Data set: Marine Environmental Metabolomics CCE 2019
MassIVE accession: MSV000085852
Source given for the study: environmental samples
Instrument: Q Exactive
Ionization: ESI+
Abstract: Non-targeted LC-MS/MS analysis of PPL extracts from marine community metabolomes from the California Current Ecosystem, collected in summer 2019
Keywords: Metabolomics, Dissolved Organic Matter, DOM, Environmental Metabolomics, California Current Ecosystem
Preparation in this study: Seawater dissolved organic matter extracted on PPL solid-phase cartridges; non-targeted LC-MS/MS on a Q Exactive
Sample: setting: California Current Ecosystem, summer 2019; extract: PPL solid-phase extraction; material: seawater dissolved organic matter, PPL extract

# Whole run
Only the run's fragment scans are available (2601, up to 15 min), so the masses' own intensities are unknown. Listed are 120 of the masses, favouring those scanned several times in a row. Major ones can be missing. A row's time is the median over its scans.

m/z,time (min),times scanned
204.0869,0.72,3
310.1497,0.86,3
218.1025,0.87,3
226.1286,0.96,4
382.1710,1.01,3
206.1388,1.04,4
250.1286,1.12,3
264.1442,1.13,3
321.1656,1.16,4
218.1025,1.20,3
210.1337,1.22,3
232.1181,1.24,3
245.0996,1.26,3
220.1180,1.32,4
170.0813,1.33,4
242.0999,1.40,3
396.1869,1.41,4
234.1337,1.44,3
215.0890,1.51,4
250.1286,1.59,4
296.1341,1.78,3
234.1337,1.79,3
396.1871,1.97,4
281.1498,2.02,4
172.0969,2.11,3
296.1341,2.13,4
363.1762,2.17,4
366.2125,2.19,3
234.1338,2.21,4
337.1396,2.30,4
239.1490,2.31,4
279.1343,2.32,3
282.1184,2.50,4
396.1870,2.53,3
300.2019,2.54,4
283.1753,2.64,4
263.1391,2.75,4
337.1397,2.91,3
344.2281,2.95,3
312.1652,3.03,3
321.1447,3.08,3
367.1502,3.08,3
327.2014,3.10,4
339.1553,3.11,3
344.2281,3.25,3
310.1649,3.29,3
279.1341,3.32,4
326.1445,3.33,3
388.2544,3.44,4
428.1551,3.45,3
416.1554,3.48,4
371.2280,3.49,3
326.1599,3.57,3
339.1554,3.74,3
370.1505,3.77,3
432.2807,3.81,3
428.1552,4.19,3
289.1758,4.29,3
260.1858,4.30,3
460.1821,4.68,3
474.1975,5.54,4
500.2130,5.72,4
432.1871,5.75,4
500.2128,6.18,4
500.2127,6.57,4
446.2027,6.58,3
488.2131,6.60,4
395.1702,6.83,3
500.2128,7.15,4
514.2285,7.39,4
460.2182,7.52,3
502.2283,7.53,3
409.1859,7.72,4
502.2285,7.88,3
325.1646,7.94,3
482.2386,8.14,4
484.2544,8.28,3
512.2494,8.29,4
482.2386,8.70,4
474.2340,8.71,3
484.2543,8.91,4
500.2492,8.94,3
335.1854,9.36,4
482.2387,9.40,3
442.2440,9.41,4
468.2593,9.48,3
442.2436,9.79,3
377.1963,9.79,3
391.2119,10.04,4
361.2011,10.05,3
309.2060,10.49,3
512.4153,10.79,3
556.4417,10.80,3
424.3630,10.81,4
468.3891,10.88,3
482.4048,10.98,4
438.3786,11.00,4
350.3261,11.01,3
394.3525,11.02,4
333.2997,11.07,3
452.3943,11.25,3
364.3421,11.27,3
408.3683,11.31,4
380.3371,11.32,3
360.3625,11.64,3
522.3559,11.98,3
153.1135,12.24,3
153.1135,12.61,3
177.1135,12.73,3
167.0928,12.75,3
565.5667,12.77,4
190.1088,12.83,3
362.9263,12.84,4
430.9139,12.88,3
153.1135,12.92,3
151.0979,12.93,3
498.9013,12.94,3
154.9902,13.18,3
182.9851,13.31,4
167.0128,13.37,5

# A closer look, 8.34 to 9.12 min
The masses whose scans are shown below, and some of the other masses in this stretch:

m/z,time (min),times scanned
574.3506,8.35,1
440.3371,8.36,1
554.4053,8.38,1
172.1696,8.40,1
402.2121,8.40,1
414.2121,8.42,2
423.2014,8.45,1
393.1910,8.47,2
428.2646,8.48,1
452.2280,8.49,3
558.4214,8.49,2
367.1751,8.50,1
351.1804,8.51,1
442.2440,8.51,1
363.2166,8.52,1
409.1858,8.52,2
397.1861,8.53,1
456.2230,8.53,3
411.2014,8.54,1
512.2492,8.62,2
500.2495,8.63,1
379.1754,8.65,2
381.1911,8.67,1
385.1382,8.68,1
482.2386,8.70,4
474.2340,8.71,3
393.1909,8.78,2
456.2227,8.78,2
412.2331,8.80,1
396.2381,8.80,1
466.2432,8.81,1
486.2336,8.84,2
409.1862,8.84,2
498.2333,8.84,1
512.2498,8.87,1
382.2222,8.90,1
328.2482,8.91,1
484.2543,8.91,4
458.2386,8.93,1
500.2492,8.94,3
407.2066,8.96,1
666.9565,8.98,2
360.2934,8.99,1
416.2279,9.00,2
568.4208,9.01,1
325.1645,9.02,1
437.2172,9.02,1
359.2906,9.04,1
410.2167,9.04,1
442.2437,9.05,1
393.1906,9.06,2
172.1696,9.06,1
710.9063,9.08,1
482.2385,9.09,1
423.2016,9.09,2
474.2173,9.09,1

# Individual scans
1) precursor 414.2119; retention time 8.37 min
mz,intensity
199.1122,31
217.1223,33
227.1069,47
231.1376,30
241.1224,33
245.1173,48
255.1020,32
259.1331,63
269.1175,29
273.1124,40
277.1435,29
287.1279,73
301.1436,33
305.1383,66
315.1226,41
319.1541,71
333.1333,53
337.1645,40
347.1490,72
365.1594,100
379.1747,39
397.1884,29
Likely formula C20H28O8 ([M+NH4]+, ion C20H32NO8+). Confidence 0.99.
Peak formulas, by exact mass:
199.1122 C14H15O+
217.1223 C14H17O2+ loss of C6H15NO6
227.1069 C15H15O2+
231.1376 C15H19O2+ loss of C5H13NO6
269.1175 C17H17O3+
277.1435 C16H21O4+ loss of C4H11NO4
287.1279 C17H19O4+
301.1436 C18H21O4+
305.1383 C17H21O5+
315.1226 C18H19O5+
319.1541 C18H23O5+
333.1333 C18H21O6+
337.1645 C18H25O6+ loss of C2H7NO2
347.1490 C19H23O6+
365.1594 C19H25O7+
379.1747 C20H27O7+ loss of H2O + NH3

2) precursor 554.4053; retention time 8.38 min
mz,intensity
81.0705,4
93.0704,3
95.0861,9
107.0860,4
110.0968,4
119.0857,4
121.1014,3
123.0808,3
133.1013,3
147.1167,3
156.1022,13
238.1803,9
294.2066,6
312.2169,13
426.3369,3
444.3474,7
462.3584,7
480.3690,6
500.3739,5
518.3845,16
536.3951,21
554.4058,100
Likely formula C31H55NO7 ([M+H]+, ion C31H56NO7+). Confidence 0.88.
Peak formulas, by exact mass:
81.0705 C6H9+
93.0704 C7H9+
95.0861 C7H11+
107.0860 C8H11+
110.0968 C7H12N+
119.0857 C9H11+
121.1014 C9H13+
123.0808 C8H11O+
133.1013 C10H13+
147.1167 C11H15+
156.1022 C8H14NO2+
238.1803 C14H24NO2+
294.2066 C17H28NO3+
312.2169 C17H30NO4+
426.3369 C28H44NO2+
444.3474 C28H46NO3+
462.3584 C28H48NO4+ loss of C3H8O3
480.3690 C28H50NO5+ loss of C3H6O2
500.3739 C31H50NO4+ loss of 3 H2O
518.3845 C31H52NO5+ loss of 2 H2O
536.3951 C31H54NO6+ loss of H2O
554.4058 C31H56NO7+ precursor

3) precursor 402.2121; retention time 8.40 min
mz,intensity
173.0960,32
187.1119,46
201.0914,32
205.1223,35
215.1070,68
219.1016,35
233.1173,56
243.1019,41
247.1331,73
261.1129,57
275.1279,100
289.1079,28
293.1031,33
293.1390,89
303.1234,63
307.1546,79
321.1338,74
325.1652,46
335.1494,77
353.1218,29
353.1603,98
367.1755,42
Likely formula C19H28O8 ([M+NH4]+, ion C19H32NO8+). Confidence 0.97.
Peak formulas, by exact mass:
173.0960 C12H13O+
187.1119 C13H15O+
201.0914 C13H13O2+
205.1223 C13H17O2+ loss of C6H15NO6
215.1070 C14H15O2+
219.1016 C13H15O3+
275.1279 C16H19O4+
289.1079 C16H17O5+
293.1390 C16H21O5+
303.1234 C17H19O5+
307.1546 C17H23O5+
321.1338 C17H21O6+
325.1652 C17H25O6+ loss of C2H7NO2
335.1494 C18H23O6+
353.1603 C18H25O7+
367.1755 C19H27O7+ loss of H2O + NH3

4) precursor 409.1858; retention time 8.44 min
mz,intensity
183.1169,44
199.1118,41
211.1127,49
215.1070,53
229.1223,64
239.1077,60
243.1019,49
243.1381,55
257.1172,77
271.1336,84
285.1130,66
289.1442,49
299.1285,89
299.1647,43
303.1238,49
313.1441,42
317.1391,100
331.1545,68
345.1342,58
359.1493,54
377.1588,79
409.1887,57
Likely formula C21H28O8 ([M+H]+, ion C21H29O8+). Confidence 0.96.
Peak formulas, by exact mass:
183.1169 C14H15+
199.1118 C14H15O+
211.1127 C15H15O+ loss of C6H14O7
215.1070 C14H15O2+ loss of C7H14O6
229.1223 C15H17O2+ loss of C6H12O6
243.1019 C15H15O3+ loss of C6H14O5
243.1381 C16H19O2+ loss of C5H10O6
257.1172 C16H17O3+ loss of C5H12O5
271.1336 C17H19O3+ loss of C4H10O5
289.1442 C17H21O4+ loss of C4H8O4
299.1285 C18H19O4+
299.1647 C19H23O3+ loss of C2H6O5
303.1238 C17H19O5+ loss of C4H10O3
313.1441 C19H21O4+
317.1391 C18H21O5+ loss of C3H8O3
331.1545 C19H23O5+ loss of C2H6O3
345.1342 C19H21O6+
359.1493 C20H23O6+
377.1588 C20H25O7+ loss of CH4O
409.1887 C21H29O8+ precursor

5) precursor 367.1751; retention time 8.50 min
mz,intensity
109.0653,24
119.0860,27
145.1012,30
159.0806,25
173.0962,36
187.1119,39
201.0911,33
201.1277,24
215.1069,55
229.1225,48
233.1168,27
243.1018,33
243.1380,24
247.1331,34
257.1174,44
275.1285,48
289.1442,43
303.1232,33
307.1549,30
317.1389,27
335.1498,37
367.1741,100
Ion formula C19H27O7+; adduct and structure open. Confidence 1.00.
Peak formulas, by exact mass:
109.0653 C7H9O+
119.0860 C9H11+
145.1012 C11H13+
159.0806 C11H11O+
173.0962 C12H13O+ loss of C7H14O6
187.1119 C13H15O+ loss of C6H12O6
201.0911 C13H13O2+ loss of C6H14O5
201.1277 C14H17O+ loss of C5H10O6
215.1069 C14H15O2+ loss of C5H12O5
229.1225 C15H17O2+ loss of C4H10O5
233.1168 C14H17O3+ loss of C5H10O4
243.1380 C16H19O2+ loss of C3H8O5
247.1331 C15H19O3+ loss of C4H8O4
257.1174 C16H17O3+
275.1285 C16H19O4+ loss of C3H8O3
289.1442 C17H21O4+ loss of C2H6O3
303.1232 C17H19O5+
307.1549 C17H23O5+ loss of C2H4O2
317.1389 C18H21O5+
335.1498 C18H23O6+ loss of CH4O
367.1741 C19H27O7+ precursor

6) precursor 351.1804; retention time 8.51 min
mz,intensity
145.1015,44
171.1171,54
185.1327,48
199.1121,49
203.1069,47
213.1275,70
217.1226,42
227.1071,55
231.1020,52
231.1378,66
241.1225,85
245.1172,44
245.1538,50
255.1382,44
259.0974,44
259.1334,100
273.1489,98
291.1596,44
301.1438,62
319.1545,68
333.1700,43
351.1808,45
Ion formula C19H27O6+; adduct and structure open. Confidence 1.00.
Peak formulas, by exact mass:
145.1015 C11H13+
171.1171 C13H15+ loss of C6H12O6
185.1327 C14H17+ loss of C5H10O6
199.1121 C14H15O+ loss of C5H12O5
203.1069 C13H15O2+ loss of C6H12O4
213.1275 C15H17O+ loss of C4H10O5
217.1226 C14H17O2+ loss of C5H10O4
231.1020 C14H15O3+ loss of C5H12O3
231.1378 C15H19O2+ loss of C4H8O4
241.1225 C16H17O2+
245.1172 C15H17O3+ loss of C4H10O3
245.1538 C16H21O2+ loss of C3H6O4
255.1382 C17H19O2+
259.1334 C16H19O3+ loss of C3H8O3
273.1489 C17H21O3+ loss of C2H6O3
291.1596 C17H23O4+ loss of C2H4O2
301.1438 C18H21O4+
319.1545 C18H23O5+ loss of CH4O
333.1700 C19H25O5+ loss of H2O
351.1808 C19H27O6+ precursor

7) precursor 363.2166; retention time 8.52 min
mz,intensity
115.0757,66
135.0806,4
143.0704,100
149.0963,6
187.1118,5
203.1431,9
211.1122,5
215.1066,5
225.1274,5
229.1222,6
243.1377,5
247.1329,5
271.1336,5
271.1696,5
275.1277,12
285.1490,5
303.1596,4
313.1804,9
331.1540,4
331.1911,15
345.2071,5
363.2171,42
Ion formula C21H31O5+; adduct and structure open. Confidence 1.00.
Peak formulas, by exact mass:
115.0757 C6H11O2+
135.0806 C9H11O+
143.0704 C7H11O3+
149.0963 C10H13O+
187.1118 C13H15O+ loss of C8H16O4
203.1431 C14H19O+ loss of C7H12O4
215.1066 C14H15O2+ loss of C7H16O3
229.1222 C15H17O2+ loss of C6H14O3
243.1377 C16H19O2+ loss of C5H12O3
247.1329 C15H19O3+ loss of C6H12O2
271.1696 C18H23O2+ loss of C3H8O3
275.1277 C16H19O4+ loss of C5H12O
285.1490 C18H21O3+
303.1596 C18H23O4+ loss of C3H8O
313.1804 C20H25O3+
331.1911 C20H27O4+ loss of CH4O
345.2071 C21H29O4+ loss of H2O
363.2171 C21H31O5+ precursor

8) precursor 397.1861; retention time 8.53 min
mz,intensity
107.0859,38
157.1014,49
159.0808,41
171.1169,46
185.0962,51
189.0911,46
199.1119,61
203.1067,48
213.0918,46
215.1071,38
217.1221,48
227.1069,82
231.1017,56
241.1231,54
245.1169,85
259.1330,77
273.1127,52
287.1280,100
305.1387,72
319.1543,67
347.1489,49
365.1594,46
Likely formula C20H28O8 ([M+H]+, ion C20H29O8+). Confidence 0.98.
Peak formulas, by exact mass:
107.0859 C8H11+
157.1014 C12H13+
159.0808 C11H11O+
171.1169 C13H15+
185.0962 C13H13O+
189.0911 C12H13O2+
199.1119 C14H15O+ loss of C6H14O7
203.1067 C13H15O2+ loss of C7H14O6
213.0918 C14H13O2+
215.1071 C14H15O2+ loss of C6H14O6
217.1221 C14H17O2+ loss of C6H12O6
231.1017 C14H15O3+ loss of C6H14O5
245.1169 C15H17O3+ loss of C5H12O5
259.1330 C16H19O3+ loss of C4H10O5
287.1280 C17H19O4+
305.1387 C17H21O5+ loss of C3H8O3
319.1543 C18H23O5+ loss of C2H6O3
347.1489 C19H23O6+
365.1594 C19H25O7+ loss of CH4O

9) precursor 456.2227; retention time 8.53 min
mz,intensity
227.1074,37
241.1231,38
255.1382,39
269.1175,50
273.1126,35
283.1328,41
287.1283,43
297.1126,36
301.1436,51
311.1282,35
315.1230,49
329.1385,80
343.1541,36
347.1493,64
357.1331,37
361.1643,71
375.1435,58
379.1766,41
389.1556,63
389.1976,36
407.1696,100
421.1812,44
Likely formula C22H30O9 ([M+NH4]+, ion C22H34NO9+). Confidence 0.98.
Peak formulas, by exact mass:
227.1074 C15H15O2+
241.1231 C16H17O2+
311.1282 C19H19O4+
329.1385 C19H21O5+
343.1541 C20H23O5+
347.1493 C19H23O6+
357.1331 C20H21O6+
361.1643 C20H25O6+
375.1435 C20H23O7+
379.1766 C20H27O7+ loss of C2H7NO2
407.1696 C21H27O8+

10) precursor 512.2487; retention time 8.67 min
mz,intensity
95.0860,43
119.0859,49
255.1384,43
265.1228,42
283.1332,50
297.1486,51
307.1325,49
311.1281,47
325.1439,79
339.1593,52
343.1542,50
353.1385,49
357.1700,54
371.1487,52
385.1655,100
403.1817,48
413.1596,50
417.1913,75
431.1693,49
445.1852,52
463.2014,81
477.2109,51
Likely formula C25H34O10 ([M+NH4]+, ion C25H38NO10+). Confidence 0.97.
Peak formulas, by exact mass:
95.0860 C7H11+
119.0859 C9H11+
255.1384 C17H19O2+
265.1228 C18H17O2+
385.1655 C22H25O6+
413.1596 C23H25O7+
417.1913 C23H29O7+
431.1693 C23H27O8+
445.1852 C24H29O8+

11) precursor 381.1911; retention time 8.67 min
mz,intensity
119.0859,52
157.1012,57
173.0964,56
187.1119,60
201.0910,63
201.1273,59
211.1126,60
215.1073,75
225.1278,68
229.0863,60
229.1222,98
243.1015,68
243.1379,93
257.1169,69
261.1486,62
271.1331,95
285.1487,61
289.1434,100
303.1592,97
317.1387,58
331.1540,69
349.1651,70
Likely formula C20H28O7 ([M+H]+, ion C20H29O7+). Confidence 0.95.
Peak formulas, by exact mass:
119.0859 C9H11+
157.1012 C12H13+
173.0964 C12H13O+
187.1119 C13H15O+ loss of C7H14O6
201.0910 C13H13O2+ loss of C7H16O5
201.1273 C14H17O+ loss of C6H12O6
215.1073 C14H15O2+ loss of C6H14O5
229.1222 C15H17O2+ loss of C5H12O5
243.1379 C16H19O2+ loss of C4H10O5
261.1486 C16H21O3+ loss of C4H8O4
271.1331 C17H19O3+
285.1487 C18H21O3+
289.1434 C17H21O4+ loss of C3H8O3
303.1592 C18H23O4+ loss of C2H6O3
317.1387 C18H21O5+
331.1540 C19H23O5+
349.1651 C19H25O6+ loss of CH4O

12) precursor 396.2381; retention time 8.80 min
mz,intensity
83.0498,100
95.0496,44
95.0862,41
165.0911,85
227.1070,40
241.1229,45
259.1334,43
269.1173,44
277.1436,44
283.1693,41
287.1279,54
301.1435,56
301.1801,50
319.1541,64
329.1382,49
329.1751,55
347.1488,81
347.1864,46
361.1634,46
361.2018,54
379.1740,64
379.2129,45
Likely formula C21H30O6 ([M+NH4]+, ion C21H34NO6+). Confidence 0.96.
Peak formulas, by exact mass:
83.0498 C5H7O+
95.0496 C6H7O+
95.0862 C7H11+
165.0911 C10H13O2+
277.1436 C16H21O4+ loss of C5H13NO2
283.1693 C19H23O2+
301.1435 C18H21O4+
301.1801 C19H25O3+
319.1541 C18H23O5+
329.1751 C20H25O4+
347.1864 C20H27O5+
361.2018 C21H29O5+ loss of H2O + NH3
379.2129 C21H31O6+ loss of NH3

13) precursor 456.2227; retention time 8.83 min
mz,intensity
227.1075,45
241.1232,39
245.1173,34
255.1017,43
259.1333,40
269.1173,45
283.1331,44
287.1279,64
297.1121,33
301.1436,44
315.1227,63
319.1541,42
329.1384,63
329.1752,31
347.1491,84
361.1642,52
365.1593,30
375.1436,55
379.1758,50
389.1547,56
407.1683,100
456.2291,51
Neutral losses: C3H9NO2 to 365.1593. No confident formula. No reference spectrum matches.

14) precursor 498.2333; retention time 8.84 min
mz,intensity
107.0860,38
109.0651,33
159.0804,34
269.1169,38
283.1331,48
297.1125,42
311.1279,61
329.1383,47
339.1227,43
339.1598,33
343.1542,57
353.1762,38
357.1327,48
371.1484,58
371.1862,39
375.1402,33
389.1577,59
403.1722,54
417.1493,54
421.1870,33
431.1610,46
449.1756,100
Ion formula probably C24H36NO10+.

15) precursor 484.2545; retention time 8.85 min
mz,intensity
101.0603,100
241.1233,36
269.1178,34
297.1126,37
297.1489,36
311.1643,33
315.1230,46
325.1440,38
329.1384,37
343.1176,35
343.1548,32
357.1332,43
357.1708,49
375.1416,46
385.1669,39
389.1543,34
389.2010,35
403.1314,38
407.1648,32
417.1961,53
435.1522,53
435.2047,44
Ion formula probably C24H38NO9+. A better scan would help confirm this.

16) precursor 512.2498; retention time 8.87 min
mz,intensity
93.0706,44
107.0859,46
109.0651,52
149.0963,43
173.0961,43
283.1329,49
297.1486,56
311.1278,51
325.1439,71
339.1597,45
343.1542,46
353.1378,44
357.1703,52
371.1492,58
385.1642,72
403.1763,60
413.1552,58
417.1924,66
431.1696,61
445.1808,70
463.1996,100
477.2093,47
Ion formula C25H38NO10+; adduct and structure open. Confidence 1.00.
Peak formulas, by exact mass:
93.0706 C7H9+
107.0859 C8H11+
109.0651 C7H9O+
149.0963 C10H13O+
173.0961 C12H13O+
385.1642 C22H25O6+
403.1763 C22H27O7+
417.1924 C23H29O7+
431.1696 C23H27O8+

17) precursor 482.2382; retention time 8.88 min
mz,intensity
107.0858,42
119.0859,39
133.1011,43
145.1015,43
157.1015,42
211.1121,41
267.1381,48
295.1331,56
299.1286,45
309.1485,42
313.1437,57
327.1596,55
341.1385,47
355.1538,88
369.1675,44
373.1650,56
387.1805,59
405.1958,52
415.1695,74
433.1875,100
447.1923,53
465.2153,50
Likely formula C24H32O9 ([M+NH4]+, ion C24H36NO9+). Confidence 0.96.
Peak formulas, by exact mass:
107.0858 C8H11+
119.0859 C9H11+
133.1011 C10H13+
145.1015 C11H13+
157.1015 C12H13+
211.1121 C15H15O+
355.1538 C21H23O5+
373.1650 C21H25O6+
387.1805 C22H27O6+
433.1875 C23H29O8+

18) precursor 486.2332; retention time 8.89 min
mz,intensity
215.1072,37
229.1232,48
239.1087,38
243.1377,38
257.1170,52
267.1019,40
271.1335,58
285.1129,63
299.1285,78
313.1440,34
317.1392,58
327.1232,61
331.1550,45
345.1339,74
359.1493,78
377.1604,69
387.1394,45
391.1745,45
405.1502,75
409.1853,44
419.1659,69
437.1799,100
Likely formula C23H32O10 ([M+NH4]+, ion C23H36NO10+). Confidence 0.93.
Peak formulas, by exact mass:
215.1072 C14H15O2+
229.1232 C15H17O2+
243.1377 C16H19O2+
257.1170 C16H17O3+
267.1019 C17H15O3+
359.1493 C20H23O6+
377.1604 C20H25O7+
391.1745 C21H27O7+
409.1853 C21H29O8+ loss of C2H7NO2
437.1799 C22H29O9+

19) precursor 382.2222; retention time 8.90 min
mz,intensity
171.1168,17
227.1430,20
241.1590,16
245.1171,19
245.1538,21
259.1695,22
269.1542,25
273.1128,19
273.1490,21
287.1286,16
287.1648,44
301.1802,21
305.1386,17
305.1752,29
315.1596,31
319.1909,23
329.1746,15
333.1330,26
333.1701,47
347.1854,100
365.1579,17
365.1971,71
Likely formula C20H28O6 ([M+NH4]+, ion C20H32NO6+). Confidence 0.95.
Peak formulas, by exact mass:
171.1168 C13H15+
241.1590 C17H21O+
245.1538 C16H21O2+ loss of C4H11NO4
259.1695 C17H23O2+ loss of C3H9NO4
269.1542 C18H21O2+
273.1490 C17H21O3+
287.1286 C17H19O4+
287.1648 C18H23O3+
301.1802 C19H25O3+
305.1386 C17H21O5+
305.1752 C18H25O4+ loss of C2H7NO2
315.1596 C19H23O4+
319.1909 C19H27O4+ loss of CH5NO2
329.1746 C20H25O4+ loss of 2 H2O + NH3
333.1701 C19H25O5+
347.1854 C20H27O5+ loss of H2O + NH3
365.1971 C20H29O6+ loss of NH3

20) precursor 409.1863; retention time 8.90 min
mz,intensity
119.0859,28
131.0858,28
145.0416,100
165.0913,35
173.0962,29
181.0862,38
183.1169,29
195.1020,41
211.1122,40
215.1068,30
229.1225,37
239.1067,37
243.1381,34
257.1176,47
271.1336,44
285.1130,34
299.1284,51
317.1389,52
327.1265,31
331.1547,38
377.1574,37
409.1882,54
Likely formula C21H28O8 ([M+H]+, ion C21H29O8+). Confidence 0.83.
Peak formulas, by exact mass:
119.0859 C9H11+
131.0858 C10H11+
165.0913 C10H13O2+
173.0962 C12H13O+
181.0862 C10H13O3+
183.1169 C14H15+
195.1020 C11H15O3+
211.1122 C15H15O+ loss of C6H14O7
215.1068 C14H15O2+ loss of C7H14O6
229.1225 C15H17O2+ loss of C6H12O6
243.1381 C16H19O2+ loss of C5H10O6
257.1176 C16H17O3+ loss of C5H12O5
271.1336 C17H19O3+ loss of C4H10O5
299.1284 C18H19O4+
317.1389 C18H21O5+ loss of C3H8O3
331.1547 C19H23O5+ loss of C2H6O3
409.1882 C21H29O8+ precursor

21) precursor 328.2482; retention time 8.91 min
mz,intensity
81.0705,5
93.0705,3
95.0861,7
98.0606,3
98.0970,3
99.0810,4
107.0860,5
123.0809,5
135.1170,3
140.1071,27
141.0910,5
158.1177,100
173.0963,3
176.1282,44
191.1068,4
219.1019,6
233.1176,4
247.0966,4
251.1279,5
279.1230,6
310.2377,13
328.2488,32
Level 3: C18H33NO4 | [M+H]+ | N1C(=O)CCCCCCCC(C)OC(=O)CC(O)C1CC(C)C or isomer.
Peak formulas, by exact mass:
107.0860 C8H11+
123.0809 C8H11O+
135.1170 C10H15+ loss of C8H19NO4
140.1071 C8H14NO+ loss of C10H20O3
158.1177 C8H16NO2+ loss of C10H18O2
176.1282 C8H18NO3+ loss of C10H16O
310.2377 C18H32NO3+ loss of H2O
328.2488 C18H34NO4+ precursor

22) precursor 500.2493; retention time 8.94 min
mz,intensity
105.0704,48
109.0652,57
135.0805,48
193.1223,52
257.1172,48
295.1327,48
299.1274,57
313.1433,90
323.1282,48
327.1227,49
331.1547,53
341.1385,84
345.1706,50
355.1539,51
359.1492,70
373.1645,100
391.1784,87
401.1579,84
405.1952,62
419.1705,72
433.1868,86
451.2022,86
Ion formula C24H38NO10+; adduct and structure open. A better scan would help confirm this. Confidence 0.96.
Peak formulas, by exact mass:
105.0704 C8H9+
109.0652 C7H9O+
135.0805 C9H11O+
193.1223 C12H17O2+
257.1172 C16H17O3+
355.1539 C21H23O5+
373.1645 C21H25O6+
419.1705 C22H27O8+
433.1868 C23H29O8+

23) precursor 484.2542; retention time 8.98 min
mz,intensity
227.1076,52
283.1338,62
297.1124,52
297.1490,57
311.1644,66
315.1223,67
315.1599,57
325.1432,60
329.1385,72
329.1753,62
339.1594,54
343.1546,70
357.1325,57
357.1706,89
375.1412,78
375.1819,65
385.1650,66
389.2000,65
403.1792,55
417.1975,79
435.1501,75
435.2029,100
Ion formula probably C24H38NO9+. This ion alone may not settle the call. Some main peaks are unassigned, so the spectrum may be mixed.

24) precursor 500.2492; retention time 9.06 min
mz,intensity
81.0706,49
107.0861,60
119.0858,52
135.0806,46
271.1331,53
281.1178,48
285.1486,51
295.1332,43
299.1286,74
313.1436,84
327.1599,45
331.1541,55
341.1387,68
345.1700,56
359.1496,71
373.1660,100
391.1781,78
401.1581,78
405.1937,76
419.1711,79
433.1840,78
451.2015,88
Likely formula C24H34O10 ([M+NH4]+, ion C24H38NO10+). Confidence 0.86.
Peak formulas, by exact mass:
81.0706 C6H9+
107.0861 C8H11+
119.0858 C9H11+
135.0806 C9H11O+
271.1331 C17H19O3+
373.1660 C21H25O6+
419.1711 C22H27O8+

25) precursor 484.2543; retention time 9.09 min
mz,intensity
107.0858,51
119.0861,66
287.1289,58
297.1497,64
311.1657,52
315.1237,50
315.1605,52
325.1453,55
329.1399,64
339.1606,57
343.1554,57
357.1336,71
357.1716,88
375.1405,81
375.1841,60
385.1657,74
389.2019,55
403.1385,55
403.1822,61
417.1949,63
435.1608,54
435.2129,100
Ion formula probably C24H38NO9+. A better scan would help confirm this.

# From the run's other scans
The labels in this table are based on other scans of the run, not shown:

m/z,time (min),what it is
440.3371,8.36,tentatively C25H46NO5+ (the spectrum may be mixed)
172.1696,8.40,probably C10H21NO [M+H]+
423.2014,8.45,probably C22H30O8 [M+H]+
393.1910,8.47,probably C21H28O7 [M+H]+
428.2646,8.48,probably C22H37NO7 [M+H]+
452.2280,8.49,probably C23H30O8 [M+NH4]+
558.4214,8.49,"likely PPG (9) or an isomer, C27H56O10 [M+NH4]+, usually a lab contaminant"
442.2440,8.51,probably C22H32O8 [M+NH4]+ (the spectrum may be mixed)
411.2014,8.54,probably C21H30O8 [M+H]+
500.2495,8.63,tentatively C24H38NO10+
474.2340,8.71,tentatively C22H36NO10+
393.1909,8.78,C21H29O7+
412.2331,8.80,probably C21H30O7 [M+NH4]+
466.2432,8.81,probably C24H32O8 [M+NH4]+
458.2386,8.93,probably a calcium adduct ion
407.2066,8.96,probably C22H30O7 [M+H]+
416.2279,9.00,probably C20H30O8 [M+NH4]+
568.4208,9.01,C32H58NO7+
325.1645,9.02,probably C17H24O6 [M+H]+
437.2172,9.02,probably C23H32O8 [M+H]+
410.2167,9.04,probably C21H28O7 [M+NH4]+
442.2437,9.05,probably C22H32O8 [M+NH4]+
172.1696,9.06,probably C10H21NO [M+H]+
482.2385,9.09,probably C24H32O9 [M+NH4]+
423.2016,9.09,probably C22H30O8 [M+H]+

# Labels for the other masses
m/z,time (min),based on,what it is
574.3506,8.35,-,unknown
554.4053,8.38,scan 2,probably C31H55NO7 [M+H]+
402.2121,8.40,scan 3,probably C19H28O8 [M+NH4]+
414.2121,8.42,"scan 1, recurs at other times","probably C20H28O8 [M+NH4]+ (perhaps background, or a peak's tail)"
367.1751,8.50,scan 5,C19H27O7+
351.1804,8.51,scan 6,C19H27O6+
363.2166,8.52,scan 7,C21H31O5+
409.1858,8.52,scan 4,probably C21H28O8 [M+H]+
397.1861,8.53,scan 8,probably C20H28O8 [M+H]+
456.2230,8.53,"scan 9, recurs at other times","probably C22H30O9 [M+NH4]+ (perhaps background, or a peak's tail)"
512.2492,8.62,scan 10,probably C25H34O10 [M+NH4]+
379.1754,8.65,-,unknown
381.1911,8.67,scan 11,probably C20H28O7 [M+H]+
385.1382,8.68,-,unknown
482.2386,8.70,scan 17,probably C24H32O9 [M+NH4]+
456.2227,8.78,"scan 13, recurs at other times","unknown (perhaps background, or a peak's tail)"
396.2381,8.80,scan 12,probably C21H30O6 [M+NH4]+
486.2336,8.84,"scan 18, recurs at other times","probably C23H32O10 [M+NH4]+ (perhaps background, or a peak's tail)"
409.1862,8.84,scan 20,probably C21H28O8 [M+H]+
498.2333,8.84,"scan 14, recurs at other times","tentatively C24H36NO10+ (perhaps background, or a peak's tail)"
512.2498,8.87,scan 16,C25H38NO10+
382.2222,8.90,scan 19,probably C20H28O6 [M+NH4]+
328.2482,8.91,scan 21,"tentatively CC(C)CC1NC(=O)CCCCCCCC(C)OC(=O)CC1O or an isomer, C18H33NO4 [M+H]+"
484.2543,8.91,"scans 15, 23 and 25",tentatively C24H38NO9+
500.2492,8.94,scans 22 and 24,probably C24H34O10 [M+NH4]+
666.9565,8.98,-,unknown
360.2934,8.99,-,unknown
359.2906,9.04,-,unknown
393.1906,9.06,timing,probably [M+H]+ of the molecule that gives 410.2167 (C21H28O7)
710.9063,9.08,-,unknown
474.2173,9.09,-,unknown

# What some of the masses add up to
- At 9.04 min, 2 masses probably come from one molecule, C21H28O7: 410.2167 [M+NH4]+ and 393.1906 [M+H]+.